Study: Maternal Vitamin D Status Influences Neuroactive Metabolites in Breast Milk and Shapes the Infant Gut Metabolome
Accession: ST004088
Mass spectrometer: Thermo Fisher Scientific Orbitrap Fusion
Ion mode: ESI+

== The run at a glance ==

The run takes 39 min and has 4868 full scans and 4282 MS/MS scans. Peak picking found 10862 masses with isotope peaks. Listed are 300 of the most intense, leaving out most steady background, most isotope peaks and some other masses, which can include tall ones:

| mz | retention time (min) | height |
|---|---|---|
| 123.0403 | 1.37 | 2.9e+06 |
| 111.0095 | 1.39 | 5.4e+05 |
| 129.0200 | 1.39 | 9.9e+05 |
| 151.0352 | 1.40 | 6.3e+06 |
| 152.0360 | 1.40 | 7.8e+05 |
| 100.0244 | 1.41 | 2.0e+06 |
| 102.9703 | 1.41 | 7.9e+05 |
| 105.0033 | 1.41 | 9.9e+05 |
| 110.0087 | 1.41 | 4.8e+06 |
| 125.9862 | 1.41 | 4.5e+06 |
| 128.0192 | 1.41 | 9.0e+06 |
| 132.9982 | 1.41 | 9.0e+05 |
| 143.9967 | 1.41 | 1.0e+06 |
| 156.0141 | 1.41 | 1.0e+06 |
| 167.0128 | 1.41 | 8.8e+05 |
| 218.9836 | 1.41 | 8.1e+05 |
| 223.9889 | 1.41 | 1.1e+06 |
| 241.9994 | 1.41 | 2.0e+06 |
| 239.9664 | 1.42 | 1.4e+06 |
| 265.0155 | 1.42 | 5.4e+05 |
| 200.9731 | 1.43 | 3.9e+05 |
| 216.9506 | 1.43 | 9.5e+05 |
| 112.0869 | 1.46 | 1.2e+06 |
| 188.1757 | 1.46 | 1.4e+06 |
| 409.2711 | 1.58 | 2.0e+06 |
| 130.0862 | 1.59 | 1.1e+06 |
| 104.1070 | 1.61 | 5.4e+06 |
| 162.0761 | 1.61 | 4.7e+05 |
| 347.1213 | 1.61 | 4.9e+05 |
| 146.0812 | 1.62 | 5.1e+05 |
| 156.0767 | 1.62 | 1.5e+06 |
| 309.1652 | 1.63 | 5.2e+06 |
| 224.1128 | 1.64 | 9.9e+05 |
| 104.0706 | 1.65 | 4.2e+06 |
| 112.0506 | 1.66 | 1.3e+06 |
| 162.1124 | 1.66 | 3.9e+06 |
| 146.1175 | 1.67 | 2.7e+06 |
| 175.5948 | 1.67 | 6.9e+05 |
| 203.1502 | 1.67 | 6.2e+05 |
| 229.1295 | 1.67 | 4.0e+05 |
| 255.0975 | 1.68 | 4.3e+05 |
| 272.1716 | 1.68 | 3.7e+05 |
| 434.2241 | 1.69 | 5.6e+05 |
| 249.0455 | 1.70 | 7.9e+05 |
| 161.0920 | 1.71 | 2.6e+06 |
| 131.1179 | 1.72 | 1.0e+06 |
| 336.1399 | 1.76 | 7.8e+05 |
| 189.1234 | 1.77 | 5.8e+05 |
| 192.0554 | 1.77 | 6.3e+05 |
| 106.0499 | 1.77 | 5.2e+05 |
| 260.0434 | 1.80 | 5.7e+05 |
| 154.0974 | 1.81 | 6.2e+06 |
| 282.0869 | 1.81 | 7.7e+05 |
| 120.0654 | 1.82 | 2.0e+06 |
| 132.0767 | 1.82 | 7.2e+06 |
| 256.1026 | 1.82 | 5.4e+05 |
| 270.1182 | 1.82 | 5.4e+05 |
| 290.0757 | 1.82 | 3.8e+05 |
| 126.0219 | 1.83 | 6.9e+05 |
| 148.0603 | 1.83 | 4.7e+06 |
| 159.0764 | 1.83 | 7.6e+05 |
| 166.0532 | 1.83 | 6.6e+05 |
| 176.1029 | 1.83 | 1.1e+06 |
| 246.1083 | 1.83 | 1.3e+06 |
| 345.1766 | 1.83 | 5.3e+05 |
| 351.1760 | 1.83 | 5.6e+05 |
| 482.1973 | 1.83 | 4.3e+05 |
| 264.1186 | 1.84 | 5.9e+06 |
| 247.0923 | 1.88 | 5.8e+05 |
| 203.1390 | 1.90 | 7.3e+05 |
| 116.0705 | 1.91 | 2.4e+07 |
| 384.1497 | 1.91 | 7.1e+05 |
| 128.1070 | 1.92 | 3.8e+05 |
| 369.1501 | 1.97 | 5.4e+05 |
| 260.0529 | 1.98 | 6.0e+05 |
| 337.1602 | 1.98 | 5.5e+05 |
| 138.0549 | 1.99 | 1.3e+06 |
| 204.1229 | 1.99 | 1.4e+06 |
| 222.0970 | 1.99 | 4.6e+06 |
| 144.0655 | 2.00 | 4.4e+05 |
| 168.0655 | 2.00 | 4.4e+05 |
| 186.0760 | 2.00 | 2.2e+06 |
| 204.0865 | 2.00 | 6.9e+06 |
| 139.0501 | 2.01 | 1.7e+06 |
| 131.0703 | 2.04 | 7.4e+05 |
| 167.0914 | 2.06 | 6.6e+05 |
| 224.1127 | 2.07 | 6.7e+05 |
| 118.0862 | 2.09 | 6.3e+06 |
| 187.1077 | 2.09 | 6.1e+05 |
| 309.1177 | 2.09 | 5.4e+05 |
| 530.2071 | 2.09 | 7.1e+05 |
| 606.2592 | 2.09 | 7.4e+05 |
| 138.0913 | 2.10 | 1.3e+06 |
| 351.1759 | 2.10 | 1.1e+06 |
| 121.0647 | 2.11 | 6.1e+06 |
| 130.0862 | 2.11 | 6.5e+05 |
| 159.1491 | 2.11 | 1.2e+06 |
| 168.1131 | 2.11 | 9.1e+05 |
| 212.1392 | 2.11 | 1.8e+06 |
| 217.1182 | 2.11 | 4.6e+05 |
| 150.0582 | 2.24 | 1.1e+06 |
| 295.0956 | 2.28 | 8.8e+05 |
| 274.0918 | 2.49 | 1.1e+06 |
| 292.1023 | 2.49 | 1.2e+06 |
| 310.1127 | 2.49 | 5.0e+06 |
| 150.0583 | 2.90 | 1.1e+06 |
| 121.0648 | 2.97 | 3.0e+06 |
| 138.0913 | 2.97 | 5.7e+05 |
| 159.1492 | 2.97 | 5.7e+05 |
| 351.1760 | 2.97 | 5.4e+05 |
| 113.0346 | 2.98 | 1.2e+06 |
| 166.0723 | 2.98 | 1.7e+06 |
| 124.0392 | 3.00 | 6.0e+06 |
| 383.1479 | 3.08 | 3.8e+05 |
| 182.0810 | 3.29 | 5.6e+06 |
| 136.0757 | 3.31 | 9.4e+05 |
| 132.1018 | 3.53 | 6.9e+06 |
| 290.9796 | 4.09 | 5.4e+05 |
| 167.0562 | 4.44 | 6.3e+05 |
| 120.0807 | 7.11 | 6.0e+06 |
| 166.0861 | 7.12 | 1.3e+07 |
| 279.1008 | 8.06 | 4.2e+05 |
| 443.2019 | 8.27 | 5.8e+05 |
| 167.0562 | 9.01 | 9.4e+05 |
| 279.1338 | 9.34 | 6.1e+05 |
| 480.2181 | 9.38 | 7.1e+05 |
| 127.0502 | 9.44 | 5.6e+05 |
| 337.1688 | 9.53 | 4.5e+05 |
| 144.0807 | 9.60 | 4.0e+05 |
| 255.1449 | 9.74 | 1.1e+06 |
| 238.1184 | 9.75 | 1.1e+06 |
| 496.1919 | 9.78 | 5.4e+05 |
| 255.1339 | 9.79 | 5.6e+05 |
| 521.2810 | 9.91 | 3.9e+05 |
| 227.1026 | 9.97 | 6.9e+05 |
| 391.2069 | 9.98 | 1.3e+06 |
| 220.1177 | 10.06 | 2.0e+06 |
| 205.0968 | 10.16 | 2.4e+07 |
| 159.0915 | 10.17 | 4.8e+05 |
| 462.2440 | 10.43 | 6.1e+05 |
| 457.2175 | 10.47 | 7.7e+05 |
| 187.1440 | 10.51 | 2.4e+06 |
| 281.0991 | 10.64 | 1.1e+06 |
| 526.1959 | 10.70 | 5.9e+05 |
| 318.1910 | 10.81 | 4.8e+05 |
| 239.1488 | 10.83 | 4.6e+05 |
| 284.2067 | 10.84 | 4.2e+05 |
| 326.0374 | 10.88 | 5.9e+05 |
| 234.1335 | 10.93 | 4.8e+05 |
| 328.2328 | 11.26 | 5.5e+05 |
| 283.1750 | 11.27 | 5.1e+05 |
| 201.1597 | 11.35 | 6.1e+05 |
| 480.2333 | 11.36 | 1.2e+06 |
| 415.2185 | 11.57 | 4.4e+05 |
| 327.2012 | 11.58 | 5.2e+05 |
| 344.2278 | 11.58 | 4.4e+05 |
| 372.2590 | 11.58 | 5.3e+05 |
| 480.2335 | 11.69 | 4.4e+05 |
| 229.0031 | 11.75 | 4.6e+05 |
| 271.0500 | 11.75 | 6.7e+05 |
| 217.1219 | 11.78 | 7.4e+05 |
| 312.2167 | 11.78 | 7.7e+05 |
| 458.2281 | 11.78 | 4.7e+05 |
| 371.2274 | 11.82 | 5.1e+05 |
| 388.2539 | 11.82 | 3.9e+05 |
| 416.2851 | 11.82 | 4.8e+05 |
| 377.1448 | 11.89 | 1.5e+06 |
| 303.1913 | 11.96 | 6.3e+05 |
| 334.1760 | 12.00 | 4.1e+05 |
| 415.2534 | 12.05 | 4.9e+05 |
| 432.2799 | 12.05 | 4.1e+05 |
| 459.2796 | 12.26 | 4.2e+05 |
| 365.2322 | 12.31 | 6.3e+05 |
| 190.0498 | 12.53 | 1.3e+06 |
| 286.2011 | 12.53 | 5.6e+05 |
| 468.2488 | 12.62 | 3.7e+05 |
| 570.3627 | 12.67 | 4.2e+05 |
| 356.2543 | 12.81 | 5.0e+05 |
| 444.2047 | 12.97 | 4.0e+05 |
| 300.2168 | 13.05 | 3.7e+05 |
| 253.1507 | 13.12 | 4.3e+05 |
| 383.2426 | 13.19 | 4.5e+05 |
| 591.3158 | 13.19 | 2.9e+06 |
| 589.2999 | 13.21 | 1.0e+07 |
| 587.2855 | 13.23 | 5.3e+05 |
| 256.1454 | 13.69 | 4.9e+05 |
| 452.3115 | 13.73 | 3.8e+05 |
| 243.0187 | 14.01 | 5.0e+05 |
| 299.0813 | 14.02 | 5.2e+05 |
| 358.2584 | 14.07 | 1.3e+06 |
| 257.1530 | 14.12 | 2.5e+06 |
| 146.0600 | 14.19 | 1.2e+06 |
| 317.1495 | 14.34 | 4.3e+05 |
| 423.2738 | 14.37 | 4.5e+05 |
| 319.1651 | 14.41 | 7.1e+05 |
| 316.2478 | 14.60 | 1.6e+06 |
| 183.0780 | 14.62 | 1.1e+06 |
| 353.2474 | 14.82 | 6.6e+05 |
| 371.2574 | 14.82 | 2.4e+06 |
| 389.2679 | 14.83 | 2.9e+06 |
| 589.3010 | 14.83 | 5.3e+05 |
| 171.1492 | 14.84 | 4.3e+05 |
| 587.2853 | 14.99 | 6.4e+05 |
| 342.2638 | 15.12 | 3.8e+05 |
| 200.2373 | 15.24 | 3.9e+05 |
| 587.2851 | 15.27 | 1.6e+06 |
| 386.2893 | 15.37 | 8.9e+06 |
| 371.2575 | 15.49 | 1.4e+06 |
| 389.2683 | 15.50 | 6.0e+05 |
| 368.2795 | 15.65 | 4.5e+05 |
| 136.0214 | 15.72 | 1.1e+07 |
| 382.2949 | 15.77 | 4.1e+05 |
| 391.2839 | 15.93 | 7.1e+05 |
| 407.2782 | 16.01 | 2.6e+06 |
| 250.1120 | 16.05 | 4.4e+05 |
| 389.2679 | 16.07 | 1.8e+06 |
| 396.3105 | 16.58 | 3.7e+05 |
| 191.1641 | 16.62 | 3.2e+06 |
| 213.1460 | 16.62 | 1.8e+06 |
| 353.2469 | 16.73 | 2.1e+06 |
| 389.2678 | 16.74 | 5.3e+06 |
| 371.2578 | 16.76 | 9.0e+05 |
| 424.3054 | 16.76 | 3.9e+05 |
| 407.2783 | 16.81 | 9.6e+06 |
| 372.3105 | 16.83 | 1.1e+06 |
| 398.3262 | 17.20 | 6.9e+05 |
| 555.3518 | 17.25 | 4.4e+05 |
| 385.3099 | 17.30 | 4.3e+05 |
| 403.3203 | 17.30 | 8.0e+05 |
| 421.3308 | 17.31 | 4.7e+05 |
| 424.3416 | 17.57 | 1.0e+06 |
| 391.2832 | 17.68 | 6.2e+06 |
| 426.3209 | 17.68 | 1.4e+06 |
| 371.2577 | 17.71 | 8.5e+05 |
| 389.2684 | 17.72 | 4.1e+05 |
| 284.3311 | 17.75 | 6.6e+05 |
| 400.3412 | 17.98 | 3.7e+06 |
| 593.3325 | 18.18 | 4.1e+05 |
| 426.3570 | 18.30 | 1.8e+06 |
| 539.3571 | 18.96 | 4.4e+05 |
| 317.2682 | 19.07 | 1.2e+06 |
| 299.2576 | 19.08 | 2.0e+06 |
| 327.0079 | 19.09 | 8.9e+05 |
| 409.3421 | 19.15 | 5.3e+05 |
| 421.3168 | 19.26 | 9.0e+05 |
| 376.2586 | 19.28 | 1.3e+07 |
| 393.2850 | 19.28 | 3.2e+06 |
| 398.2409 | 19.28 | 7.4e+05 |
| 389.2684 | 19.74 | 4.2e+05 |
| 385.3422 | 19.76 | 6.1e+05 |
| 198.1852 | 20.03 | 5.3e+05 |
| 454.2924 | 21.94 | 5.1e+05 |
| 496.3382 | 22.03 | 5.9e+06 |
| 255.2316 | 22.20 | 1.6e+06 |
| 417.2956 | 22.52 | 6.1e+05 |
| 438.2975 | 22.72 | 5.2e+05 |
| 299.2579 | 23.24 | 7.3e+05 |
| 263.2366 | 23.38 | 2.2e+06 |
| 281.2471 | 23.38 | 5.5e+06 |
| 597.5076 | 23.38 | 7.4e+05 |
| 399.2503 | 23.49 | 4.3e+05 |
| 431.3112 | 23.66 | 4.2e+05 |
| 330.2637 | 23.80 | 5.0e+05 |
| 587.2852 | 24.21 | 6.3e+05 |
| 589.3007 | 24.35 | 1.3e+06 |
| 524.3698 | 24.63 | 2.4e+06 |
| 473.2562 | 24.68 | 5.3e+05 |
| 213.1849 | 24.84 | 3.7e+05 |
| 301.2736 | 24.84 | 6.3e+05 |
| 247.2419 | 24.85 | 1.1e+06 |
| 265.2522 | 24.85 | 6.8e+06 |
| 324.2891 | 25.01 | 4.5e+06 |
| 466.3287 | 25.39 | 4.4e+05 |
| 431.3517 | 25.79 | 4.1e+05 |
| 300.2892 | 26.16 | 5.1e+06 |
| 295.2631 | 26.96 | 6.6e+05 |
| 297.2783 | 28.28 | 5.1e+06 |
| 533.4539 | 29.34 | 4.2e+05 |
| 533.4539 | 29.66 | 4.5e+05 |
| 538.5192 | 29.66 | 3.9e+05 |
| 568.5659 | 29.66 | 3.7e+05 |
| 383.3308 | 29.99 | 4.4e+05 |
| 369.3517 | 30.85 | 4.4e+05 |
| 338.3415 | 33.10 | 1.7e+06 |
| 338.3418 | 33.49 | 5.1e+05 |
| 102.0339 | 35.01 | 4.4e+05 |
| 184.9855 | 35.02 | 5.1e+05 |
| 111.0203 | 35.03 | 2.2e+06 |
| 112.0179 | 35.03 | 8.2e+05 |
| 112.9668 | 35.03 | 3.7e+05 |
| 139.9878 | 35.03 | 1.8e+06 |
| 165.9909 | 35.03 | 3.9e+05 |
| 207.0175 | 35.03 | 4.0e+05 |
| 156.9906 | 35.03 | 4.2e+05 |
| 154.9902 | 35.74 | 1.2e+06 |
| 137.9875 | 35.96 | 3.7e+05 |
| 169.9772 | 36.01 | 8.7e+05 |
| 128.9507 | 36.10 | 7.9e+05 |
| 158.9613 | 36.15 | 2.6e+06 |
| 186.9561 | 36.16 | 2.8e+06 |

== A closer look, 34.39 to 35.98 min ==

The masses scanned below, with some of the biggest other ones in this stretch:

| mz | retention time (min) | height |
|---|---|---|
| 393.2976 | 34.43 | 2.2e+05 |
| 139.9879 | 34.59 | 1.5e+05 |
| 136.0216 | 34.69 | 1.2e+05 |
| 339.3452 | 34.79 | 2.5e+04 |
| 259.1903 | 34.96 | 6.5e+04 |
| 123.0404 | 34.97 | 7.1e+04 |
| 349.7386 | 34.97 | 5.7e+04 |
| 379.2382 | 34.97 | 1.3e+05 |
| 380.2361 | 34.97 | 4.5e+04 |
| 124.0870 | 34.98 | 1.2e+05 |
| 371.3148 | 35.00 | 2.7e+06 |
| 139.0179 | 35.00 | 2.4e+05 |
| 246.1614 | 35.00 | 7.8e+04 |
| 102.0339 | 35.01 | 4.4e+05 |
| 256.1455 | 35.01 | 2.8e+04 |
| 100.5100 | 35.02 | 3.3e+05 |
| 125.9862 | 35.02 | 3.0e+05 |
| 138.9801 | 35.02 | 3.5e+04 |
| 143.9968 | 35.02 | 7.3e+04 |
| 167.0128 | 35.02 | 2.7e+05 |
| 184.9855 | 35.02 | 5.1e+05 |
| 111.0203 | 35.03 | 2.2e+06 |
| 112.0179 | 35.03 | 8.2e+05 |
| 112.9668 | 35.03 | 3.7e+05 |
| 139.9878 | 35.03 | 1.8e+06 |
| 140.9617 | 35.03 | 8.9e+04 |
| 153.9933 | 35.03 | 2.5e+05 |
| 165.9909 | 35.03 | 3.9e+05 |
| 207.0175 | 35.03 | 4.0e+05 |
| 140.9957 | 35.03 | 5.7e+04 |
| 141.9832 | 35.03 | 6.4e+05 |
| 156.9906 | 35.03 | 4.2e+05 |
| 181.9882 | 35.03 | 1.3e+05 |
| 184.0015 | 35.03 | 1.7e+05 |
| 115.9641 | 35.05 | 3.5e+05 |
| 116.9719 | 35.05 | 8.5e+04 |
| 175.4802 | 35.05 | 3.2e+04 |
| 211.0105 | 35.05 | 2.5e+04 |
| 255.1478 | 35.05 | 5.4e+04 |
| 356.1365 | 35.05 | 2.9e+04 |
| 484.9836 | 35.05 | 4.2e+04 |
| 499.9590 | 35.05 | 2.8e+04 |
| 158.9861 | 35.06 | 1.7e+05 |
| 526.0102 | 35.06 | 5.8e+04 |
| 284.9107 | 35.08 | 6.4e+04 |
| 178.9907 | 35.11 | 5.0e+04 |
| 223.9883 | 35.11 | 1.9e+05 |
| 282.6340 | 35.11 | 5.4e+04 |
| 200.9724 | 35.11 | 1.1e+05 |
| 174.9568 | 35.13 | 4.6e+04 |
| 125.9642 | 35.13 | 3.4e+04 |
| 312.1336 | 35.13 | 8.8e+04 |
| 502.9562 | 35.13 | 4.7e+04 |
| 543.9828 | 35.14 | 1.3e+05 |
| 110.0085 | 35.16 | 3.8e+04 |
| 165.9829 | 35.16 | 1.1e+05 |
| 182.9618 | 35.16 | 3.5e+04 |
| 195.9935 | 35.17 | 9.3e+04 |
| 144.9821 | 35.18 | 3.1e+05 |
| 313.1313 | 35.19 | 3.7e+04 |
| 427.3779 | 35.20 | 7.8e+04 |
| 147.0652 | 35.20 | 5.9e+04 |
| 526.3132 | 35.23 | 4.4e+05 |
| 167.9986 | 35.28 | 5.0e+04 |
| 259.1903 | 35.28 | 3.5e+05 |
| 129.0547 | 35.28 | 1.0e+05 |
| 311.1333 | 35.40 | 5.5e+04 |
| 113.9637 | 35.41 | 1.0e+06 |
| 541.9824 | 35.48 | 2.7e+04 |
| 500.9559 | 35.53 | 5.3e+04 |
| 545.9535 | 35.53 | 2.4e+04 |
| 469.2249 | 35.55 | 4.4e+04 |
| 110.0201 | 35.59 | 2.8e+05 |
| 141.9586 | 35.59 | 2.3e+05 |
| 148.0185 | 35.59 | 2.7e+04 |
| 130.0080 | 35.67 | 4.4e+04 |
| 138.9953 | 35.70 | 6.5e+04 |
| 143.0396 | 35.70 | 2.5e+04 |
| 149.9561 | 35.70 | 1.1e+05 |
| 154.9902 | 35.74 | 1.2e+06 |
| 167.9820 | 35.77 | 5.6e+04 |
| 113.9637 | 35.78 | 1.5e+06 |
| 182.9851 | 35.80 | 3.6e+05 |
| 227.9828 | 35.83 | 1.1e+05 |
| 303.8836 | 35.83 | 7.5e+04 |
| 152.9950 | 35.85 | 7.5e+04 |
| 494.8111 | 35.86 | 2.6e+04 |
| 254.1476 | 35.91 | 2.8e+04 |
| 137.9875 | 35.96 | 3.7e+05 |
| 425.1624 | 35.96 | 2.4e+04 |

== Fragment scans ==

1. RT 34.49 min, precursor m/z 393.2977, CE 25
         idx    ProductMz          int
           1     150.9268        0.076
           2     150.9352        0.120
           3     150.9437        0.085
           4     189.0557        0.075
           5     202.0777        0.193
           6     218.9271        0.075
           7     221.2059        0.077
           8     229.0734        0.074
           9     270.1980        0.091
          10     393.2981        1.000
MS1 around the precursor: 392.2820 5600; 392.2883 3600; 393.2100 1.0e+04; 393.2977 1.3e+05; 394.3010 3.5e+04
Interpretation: Ion formula C22H42NaO4+; adduct and structure open. This scan alone may not settle the call.

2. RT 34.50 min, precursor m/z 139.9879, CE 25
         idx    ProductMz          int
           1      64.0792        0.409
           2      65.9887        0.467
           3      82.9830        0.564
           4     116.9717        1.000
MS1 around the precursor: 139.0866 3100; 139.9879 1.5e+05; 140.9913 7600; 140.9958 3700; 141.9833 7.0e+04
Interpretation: Likely inorganic or metal-containing ion. This scan alone may not settle the call.

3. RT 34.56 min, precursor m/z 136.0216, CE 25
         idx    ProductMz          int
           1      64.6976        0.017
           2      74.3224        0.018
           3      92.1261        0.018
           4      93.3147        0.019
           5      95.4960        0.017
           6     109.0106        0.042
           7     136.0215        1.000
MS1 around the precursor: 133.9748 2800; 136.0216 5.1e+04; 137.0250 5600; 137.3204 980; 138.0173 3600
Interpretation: Mass differences fit HCN to 109.0106. Ion formula probably C7H6NS+. This scan alone may not settle the call.

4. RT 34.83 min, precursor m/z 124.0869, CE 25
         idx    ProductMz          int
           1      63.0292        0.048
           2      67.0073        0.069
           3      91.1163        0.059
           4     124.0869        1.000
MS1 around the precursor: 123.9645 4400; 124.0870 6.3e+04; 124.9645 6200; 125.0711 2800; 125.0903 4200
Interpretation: Ion formula probably C6H10N3+.

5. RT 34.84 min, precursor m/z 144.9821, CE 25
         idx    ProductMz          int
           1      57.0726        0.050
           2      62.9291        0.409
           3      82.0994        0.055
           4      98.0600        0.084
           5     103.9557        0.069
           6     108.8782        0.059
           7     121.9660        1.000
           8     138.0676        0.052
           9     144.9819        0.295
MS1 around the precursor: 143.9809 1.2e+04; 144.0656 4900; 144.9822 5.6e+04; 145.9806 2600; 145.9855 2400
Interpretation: Likely inorganic or metal-containing ion. This scan alone may not settle the call.

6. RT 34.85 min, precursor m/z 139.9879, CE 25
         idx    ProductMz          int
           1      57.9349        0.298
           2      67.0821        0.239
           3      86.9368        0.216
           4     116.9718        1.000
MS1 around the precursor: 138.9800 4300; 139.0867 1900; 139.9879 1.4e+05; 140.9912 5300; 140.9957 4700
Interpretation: Likely inorganic or metal-containing ion.

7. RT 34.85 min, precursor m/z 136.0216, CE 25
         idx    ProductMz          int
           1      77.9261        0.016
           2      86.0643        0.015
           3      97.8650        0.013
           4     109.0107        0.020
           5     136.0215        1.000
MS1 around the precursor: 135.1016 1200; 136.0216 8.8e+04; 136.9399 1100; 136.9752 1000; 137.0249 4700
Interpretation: Mass differences fit HCN to 109.0107. Ion formula probably C7H6NS+.

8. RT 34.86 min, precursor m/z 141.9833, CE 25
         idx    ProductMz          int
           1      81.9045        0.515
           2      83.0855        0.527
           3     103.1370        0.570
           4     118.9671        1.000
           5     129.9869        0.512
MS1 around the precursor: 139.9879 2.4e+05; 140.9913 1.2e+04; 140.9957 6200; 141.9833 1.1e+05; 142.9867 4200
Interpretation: Likely inorganic or metal-containing ion.

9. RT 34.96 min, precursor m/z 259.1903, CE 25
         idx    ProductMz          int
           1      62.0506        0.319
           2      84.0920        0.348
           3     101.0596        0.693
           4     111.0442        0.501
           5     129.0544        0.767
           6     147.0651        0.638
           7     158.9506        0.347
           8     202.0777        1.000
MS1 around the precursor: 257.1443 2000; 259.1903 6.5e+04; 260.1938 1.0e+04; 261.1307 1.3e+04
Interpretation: Likely formula C14H26O4 ([M+H]+, ion C14H27O4+). Likely class: Fatty Acyls. This scan alone may not settle the call.

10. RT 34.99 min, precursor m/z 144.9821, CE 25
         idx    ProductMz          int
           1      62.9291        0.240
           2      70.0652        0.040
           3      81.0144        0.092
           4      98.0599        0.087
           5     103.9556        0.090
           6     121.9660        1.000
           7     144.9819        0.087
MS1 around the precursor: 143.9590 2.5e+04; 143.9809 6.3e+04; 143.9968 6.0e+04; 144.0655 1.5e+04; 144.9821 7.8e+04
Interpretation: Likely inorganic or metal-containing ion.

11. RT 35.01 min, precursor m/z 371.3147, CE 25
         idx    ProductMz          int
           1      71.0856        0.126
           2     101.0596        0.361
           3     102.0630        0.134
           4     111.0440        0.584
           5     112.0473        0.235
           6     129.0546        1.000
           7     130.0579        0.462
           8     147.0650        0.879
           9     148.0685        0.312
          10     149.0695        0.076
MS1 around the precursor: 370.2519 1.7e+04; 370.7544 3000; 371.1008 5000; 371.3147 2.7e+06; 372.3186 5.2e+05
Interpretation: Assigned ions: 147.0650 C6H11O4+, 129.0546 C6H9O3+. [M+H]+ of C22H42O4; probably Di(2-ethylhexyl) adipate, CCCCC(CC)COC(=O)CCCCC(=O)OCC(CC)CCCC or a near isomer.
Chance of each structure for C22H42O4 [M+H]+:
0.44 Di(2-ethylhexyl) adipate, CCCCC(CC)COC(=O)CCCCC(=O)OCC(CC)CCCC
0.56 something else

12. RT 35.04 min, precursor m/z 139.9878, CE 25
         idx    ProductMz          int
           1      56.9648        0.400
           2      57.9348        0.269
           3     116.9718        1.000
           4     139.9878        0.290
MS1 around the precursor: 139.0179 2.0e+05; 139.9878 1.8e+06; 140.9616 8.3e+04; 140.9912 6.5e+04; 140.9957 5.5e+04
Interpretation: Likely inorganic or metal-containing ion.

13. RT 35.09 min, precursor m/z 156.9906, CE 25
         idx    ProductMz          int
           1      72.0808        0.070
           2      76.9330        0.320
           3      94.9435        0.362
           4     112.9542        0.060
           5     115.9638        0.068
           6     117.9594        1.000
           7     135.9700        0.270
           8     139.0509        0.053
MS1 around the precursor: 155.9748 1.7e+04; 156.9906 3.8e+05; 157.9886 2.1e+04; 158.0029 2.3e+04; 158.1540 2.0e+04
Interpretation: Likely inorganic or metal-containing ion.

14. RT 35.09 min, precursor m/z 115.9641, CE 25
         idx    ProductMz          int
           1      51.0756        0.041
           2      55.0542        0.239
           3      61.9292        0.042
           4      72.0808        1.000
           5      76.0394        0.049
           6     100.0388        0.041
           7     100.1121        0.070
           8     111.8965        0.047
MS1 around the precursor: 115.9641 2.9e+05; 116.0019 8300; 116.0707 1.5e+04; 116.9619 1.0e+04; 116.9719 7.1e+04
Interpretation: Unknown.

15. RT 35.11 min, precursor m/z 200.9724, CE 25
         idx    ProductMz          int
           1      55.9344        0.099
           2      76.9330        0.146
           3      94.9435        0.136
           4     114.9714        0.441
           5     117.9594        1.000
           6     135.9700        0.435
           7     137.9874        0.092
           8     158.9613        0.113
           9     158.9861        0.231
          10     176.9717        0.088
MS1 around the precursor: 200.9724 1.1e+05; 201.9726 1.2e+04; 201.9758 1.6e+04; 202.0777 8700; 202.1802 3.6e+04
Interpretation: Likely inorganic or metal-containing ion.

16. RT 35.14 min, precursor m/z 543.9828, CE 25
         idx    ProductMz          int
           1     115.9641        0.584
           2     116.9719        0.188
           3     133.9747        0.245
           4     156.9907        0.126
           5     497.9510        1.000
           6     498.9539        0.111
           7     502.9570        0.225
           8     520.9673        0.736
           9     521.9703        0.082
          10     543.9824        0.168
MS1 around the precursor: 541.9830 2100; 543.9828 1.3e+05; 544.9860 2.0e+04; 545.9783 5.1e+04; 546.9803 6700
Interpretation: Likely inorganic or metal-containing ion.

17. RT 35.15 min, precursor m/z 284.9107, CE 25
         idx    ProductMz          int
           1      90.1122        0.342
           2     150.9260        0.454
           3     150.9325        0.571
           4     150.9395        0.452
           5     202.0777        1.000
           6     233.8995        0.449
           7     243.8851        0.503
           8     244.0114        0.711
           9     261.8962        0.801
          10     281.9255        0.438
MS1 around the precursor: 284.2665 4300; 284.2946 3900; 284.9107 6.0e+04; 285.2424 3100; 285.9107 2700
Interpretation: Likely inorganic or metal-containing ion.

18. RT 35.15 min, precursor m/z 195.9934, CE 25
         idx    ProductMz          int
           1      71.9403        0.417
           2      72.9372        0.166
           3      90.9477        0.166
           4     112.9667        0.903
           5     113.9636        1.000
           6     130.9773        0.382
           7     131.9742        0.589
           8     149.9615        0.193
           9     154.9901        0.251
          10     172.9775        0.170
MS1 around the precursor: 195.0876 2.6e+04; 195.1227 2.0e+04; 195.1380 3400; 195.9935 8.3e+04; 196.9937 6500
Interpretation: Likely inorganic or metal-containing ion.

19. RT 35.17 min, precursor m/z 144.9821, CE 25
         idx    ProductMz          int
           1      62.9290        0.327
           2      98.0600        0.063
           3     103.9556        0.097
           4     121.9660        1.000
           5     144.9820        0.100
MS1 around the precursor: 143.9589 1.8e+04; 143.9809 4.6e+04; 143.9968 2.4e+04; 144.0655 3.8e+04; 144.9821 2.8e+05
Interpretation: Likely inorganic or metal-containing ion.

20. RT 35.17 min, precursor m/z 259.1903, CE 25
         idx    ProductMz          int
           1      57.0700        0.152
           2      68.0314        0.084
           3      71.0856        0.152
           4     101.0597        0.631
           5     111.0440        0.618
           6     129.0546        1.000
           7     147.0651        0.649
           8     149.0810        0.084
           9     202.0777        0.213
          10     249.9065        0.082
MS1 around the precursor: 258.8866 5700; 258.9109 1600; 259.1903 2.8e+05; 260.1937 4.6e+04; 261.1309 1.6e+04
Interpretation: Assigned product ions: 147.0651 C6H11O4+, 129.0546 C6H9O3+, 111.0440 C6H7O2+, 101.0597 C5H9O2+. [M+H]+ of C14H26O4; probably Mono(2-ethylhexyl) adipate, CCCCC(CC)COC(=O)CCCCC(=O)O or a near isomer. Likely class: Fatty Acyls.
Chance of each structure for C14H26O4 [M+H]+:
0.20 Mono(2-ethylhexyl) adipate, CCCCC(CC)COC(=O)CCCCC(=O)O
0.04 Diisobutyl adipate, CC(C)COC(=O)CCCCC(=O)OCC(C)C
0.76 something else

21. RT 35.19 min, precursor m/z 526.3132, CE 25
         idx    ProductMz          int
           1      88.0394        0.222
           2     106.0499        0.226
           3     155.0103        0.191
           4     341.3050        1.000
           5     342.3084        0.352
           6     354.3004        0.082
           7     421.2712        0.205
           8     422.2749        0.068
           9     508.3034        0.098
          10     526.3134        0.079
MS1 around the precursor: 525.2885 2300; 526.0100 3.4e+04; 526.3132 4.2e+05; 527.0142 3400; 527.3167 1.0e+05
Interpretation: Fragments: 341.3050 C21H41O3+, 106.0499 C3H8NO3+, 88.0394 C3H6NO2+. Probably LPS 18:0, C24H48NO9P, as [M+H]+.

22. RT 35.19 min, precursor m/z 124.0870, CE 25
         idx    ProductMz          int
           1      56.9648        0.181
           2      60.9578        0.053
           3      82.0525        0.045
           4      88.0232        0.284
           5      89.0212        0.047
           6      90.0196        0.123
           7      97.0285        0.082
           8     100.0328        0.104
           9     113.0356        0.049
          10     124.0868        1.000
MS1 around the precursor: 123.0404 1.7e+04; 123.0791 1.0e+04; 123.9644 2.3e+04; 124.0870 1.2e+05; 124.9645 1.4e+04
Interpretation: Ion formula probably C6H10N3+. The call may need more than this one scan.

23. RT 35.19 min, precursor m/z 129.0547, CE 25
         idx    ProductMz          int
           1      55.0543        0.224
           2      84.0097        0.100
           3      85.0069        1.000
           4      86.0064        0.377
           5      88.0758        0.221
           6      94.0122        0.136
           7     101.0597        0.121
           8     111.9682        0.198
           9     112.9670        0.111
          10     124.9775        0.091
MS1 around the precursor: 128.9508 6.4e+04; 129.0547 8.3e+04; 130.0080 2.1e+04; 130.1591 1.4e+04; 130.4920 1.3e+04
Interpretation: Mass differences fit CO to 101.0597, C2H2O3 to 55.0543. Assigned ions: 101.0597 C5H9O2+, 55.0543 C4H7+. Ion formula probably C6H9O3+. May be an in-source fragment. Much of the strong signal is not assigned to this ion.

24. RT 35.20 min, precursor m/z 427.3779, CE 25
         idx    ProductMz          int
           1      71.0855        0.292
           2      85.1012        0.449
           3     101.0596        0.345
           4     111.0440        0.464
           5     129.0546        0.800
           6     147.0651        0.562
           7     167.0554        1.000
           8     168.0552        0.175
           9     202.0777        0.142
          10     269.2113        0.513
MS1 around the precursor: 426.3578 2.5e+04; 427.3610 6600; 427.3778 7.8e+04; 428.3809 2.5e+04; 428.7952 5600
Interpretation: Assigned ions: 269.2113 C16H29O3+, 147.0651 C6H11O4+, 129.0546 C6H9O3+. Likely formula C26H50O4 ([M+H]+, ion C26H51O4+). Likely class: Fatty Acyls.
Chance of each structure for C26H50O4 [M+H]+:
0.13 bis(8-methylnonyl) hexanedioate, CC(C)CCCCCCCOC(=O)CCCCC(=O)OCCCCCCCC(C)C
0.05 didecyl hexanedioate, CCCCCCCCCCOC(=O)CCCCC(=O)OCCCCCCCCCC
0.04 CC(C)CCCC(C)CCOC(=O)CCCCC(=O)OCCC(C)CCCC(C)C (in silico)
0.04 bis(5-methyl-2-propan-2-ylhexyl) hexanedioate, CC(C)CCC(COC(=O)CCCCC(=O)OCC(CCC(C)C)C(C)C)C(C)C
0.04 bis(2-ethyloctyl) hexanedioate, CCCCCCC(CC)COC(=O)CCCCC(=O)OCC(CC)CCCCCC
0.70 something else

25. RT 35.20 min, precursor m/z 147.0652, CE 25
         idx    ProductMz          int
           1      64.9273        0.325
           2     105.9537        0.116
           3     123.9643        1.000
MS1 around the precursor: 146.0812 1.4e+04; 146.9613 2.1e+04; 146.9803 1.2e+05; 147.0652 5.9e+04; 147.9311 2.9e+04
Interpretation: Ion formula C6H11O4+; adduct and structure open. Much of the strong signal is not assigned to this ion. The spectrum may be mixed.

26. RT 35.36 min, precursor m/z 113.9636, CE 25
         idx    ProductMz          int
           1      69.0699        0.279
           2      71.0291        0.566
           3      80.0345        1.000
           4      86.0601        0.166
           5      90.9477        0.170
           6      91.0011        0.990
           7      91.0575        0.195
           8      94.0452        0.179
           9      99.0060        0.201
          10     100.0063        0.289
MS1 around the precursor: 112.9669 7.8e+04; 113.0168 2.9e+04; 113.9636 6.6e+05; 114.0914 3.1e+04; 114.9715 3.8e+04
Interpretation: No confident match or formula.

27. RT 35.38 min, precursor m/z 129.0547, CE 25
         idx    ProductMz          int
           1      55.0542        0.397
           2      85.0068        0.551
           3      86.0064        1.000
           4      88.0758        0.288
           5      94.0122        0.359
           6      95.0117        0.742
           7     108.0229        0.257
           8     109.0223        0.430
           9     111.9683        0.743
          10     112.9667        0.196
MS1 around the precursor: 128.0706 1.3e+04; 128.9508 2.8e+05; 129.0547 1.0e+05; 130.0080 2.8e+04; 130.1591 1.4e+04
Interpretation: Mass differences fit C2H2O3 to 55.0542. Ion formula probably C6H9O3+. May be an in-source fragment. Much of the strong signal is not assigned to this ion. The spectrum may be mixed.

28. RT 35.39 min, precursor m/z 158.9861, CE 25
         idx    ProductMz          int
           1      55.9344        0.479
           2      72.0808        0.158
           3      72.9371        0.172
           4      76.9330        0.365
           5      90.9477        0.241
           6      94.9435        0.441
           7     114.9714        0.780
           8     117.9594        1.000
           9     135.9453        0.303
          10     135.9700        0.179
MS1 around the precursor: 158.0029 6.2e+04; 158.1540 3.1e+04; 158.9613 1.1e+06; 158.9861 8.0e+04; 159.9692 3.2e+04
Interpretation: Likely inorganic or metal-containing ion. The spectrum may be mixed.

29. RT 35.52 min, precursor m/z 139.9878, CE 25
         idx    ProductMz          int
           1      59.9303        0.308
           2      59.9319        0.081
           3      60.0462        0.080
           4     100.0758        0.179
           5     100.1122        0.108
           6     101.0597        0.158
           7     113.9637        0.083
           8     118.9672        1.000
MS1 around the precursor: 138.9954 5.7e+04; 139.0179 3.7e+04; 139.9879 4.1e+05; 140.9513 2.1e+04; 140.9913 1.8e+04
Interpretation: No confident match or formula.

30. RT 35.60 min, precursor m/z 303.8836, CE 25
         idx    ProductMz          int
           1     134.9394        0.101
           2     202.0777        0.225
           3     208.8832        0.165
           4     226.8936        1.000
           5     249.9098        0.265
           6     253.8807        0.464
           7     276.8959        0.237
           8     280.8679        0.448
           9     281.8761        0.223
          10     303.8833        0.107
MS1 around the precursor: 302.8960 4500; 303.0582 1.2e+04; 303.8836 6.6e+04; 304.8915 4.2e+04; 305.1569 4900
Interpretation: Likely inorganic or metal-containing ion.

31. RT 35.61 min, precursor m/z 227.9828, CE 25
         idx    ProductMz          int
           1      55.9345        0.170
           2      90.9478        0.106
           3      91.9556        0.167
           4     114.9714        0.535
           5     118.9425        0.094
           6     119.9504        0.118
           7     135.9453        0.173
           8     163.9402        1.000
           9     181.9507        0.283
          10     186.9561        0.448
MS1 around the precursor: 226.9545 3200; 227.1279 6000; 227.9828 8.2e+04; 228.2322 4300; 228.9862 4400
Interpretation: Likely inorganic or metal-containing ion.

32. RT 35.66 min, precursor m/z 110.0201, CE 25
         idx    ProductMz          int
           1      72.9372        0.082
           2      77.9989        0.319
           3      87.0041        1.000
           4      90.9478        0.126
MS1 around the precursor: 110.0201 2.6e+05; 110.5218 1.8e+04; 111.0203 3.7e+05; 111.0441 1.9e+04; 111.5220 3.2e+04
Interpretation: Likely inorganic or metal-containing ion. This scan alone may not settle the call.

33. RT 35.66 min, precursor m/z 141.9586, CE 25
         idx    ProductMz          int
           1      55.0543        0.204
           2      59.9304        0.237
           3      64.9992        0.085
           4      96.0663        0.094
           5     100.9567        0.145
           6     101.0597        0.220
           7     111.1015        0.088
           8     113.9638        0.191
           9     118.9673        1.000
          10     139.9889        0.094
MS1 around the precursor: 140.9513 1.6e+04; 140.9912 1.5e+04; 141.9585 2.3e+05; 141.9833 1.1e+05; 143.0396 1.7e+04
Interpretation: Likely inorganic or metal-containing ion.

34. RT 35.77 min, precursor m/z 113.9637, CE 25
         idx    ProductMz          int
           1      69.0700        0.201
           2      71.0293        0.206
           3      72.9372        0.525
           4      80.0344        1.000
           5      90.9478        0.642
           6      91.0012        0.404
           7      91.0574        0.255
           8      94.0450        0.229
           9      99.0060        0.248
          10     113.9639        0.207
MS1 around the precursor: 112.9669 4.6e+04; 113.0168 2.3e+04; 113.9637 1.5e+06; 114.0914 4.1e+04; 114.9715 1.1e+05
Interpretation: Likely iron adduct ion: FeC2H4NO+. This scan alone may not settle the call.

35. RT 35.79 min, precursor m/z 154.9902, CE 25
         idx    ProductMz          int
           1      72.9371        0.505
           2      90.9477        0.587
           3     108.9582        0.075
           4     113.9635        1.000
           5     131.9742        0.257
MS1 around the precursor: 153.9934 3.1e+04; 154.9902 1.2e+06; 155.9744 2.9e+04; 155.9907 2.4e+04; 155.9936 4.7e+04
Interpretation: Likely inorganic or metal-containing ion.

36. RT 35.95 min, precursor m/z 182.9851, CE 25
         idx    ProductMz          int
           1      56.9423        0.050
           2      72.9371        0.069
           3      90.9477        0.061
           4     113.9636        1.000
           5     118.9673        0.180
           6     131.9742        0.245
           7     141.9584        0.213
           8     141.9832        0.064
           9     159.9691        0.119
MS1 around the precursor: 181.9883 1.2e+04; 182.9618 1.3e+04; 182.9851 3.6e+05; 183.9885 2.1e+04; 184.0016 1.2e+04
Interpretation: Likely inorganic or metal-containing ion.

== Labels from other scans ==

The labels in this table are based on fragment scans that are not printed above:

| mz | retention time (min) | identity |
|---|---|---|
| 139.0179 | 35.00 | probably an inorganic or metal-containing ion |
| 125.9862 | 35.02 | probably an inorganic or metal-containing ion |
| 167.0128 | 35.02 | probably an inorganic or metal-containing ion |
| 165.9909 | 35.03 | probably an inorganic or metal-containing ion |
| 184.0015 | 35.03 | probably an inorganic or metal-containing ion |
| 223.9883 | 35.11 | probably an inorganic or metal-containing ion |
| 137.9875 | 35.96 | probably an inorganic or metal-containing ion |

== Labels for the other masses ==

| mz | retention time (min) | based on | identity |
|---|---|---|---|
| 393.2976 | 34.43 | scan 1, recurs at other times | probably C22H42NaO4+ (perhaps background, or a peak's tail) |
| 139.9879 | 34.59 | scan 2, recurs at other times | probably an inorganic or metal-containing ion (perhaps background, or a peak's tail) |
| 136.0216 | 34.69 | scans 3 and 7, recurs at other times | tentatively C7H6NS+ (perhaps background, or a peak's tail) |
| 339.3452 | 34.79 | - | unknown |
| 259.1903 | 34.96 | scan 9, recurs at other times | probably C14H26O4 [M+H]+ (perhaps background, or a peak's tail) |
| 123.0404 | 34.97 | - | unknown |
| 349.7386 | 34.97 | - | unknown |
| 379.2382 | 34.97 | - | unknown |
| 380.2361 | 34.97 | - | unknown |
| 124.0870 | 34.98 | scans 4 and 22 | tentatively C6H10N3+ |
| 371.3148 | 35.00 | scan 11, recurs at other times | likely Di(2-ethylhexyl) adipate or an isomer, C22H42O4 [M+H]+, usually a lab contaminant (perhaps background, or a peak's tail) |
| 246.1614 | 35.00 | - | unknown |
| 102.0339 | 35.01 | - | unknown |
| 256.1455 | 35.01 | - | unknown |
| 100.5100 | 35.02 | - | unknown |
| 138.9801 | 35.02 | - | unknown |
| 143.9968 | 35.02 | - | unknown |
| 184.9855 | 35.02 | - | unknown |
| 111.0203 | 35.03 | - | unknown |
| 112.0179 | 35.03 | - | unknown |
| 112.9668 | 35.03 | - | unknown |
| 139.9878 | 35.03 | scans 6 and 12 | probably an inorganic or metal-containing ion |
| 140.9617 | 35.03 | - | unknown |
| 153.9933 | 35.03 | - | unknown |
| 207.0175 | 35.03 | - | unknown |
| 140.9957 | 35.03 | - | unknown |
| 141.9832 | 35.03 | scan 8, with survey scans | probably an isotope peak of 139.9878 |
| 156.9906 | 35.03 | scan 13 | probably an inorganic or metal-containing ion |
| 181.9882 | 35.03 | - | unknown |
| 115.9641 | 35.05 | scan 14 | unknown |
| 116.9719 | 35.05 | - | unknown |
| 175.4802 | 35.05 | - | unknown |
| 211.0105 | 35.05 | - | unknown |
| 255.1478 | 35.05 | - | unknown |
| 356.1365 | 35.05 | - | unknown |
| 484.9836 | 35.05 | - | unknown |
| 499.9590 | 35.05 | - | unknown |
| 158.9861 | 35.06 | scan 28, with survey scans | probably an isotope peak of 156.9906 |
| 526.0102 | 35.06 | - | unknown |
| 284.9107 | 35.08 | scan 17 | probably an inorganic or metal-containing ion |
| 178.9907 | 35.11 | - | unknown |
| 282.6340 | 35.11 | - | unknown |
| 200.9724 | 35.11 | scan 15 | probably an inorganic or metal-containing ion |
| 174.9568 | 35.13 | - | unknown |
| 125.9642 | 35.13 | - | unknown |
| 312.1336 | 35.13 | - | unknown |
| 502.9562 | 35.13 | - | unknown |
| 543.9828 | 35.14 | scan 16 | probably an inorganic or metal-containing ion |
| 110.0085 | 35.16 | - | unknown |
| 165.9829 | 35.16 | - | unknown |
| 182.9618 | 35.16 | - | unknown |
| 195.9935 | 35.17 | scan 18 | probably an inorganic or metal-containing ion |
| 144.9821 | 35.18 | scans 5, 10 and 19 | probably an inorganic or metal-containing ion |
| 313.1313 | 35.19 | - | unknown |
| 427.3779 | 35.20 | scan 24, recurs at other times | probably C26H50O4 [M+H]+ (perhaps background, or a peak's tail) |
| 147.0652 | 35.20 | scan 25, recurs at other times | probably C6H11O4+ (the spectrum may be mixed) (perhaps background, or a peak's tail) |
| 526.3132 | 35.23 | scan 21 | likely LPS 18:0, C24H48NO9P [M+H]+ |
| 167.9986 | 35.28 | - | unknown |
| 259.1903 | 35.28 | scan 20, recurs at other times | likely Mono(2-ethylhexyl) adipate or an isomer, C14H26O4 [M+H]+, usually a lab contaminant (perhaps background, or a peak's tail) |
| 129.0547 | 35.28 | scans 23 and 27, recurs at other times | tentatively C6H9O3+ (the spectrum may be mixed) (perhaps background, or a peak's tail) |
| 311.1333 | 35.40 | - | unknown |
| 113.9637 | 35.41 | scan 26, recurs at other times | unknown (perhaps background, or a peak's tail) |
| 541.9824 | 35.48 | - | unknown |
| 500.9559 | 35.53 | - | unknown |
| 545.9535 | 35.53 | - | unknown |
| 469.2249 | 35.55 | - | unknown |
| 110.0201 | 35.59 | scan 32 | probably an inorganic or metal-containing ion |
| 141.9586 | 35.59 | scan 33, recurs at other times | probably an inorganic or metal-containing ion (perhaps background, or a peak's tail) |
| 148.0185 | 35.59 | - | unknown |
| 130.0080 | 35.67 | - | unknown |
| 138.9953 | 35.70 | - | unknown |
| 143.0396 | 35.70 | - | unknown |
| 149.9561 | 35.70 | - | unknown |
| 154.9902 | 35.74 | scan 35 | probably an inorganic or metal-containing ion |
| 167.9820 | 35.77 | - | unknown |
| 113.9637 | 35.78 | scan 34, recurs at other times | probably an iron adduct ion (perhaps background, or a peak's tail) |
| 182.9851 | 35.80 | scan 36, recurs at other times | probably an inorganic or metal-containing ion (perhaps background, or a peak's tail) |
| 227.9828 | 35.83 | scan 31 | probably an inorganic or metal-containing ion |
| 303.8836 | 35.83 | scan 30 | probably an inorganic or metal-containing ion |
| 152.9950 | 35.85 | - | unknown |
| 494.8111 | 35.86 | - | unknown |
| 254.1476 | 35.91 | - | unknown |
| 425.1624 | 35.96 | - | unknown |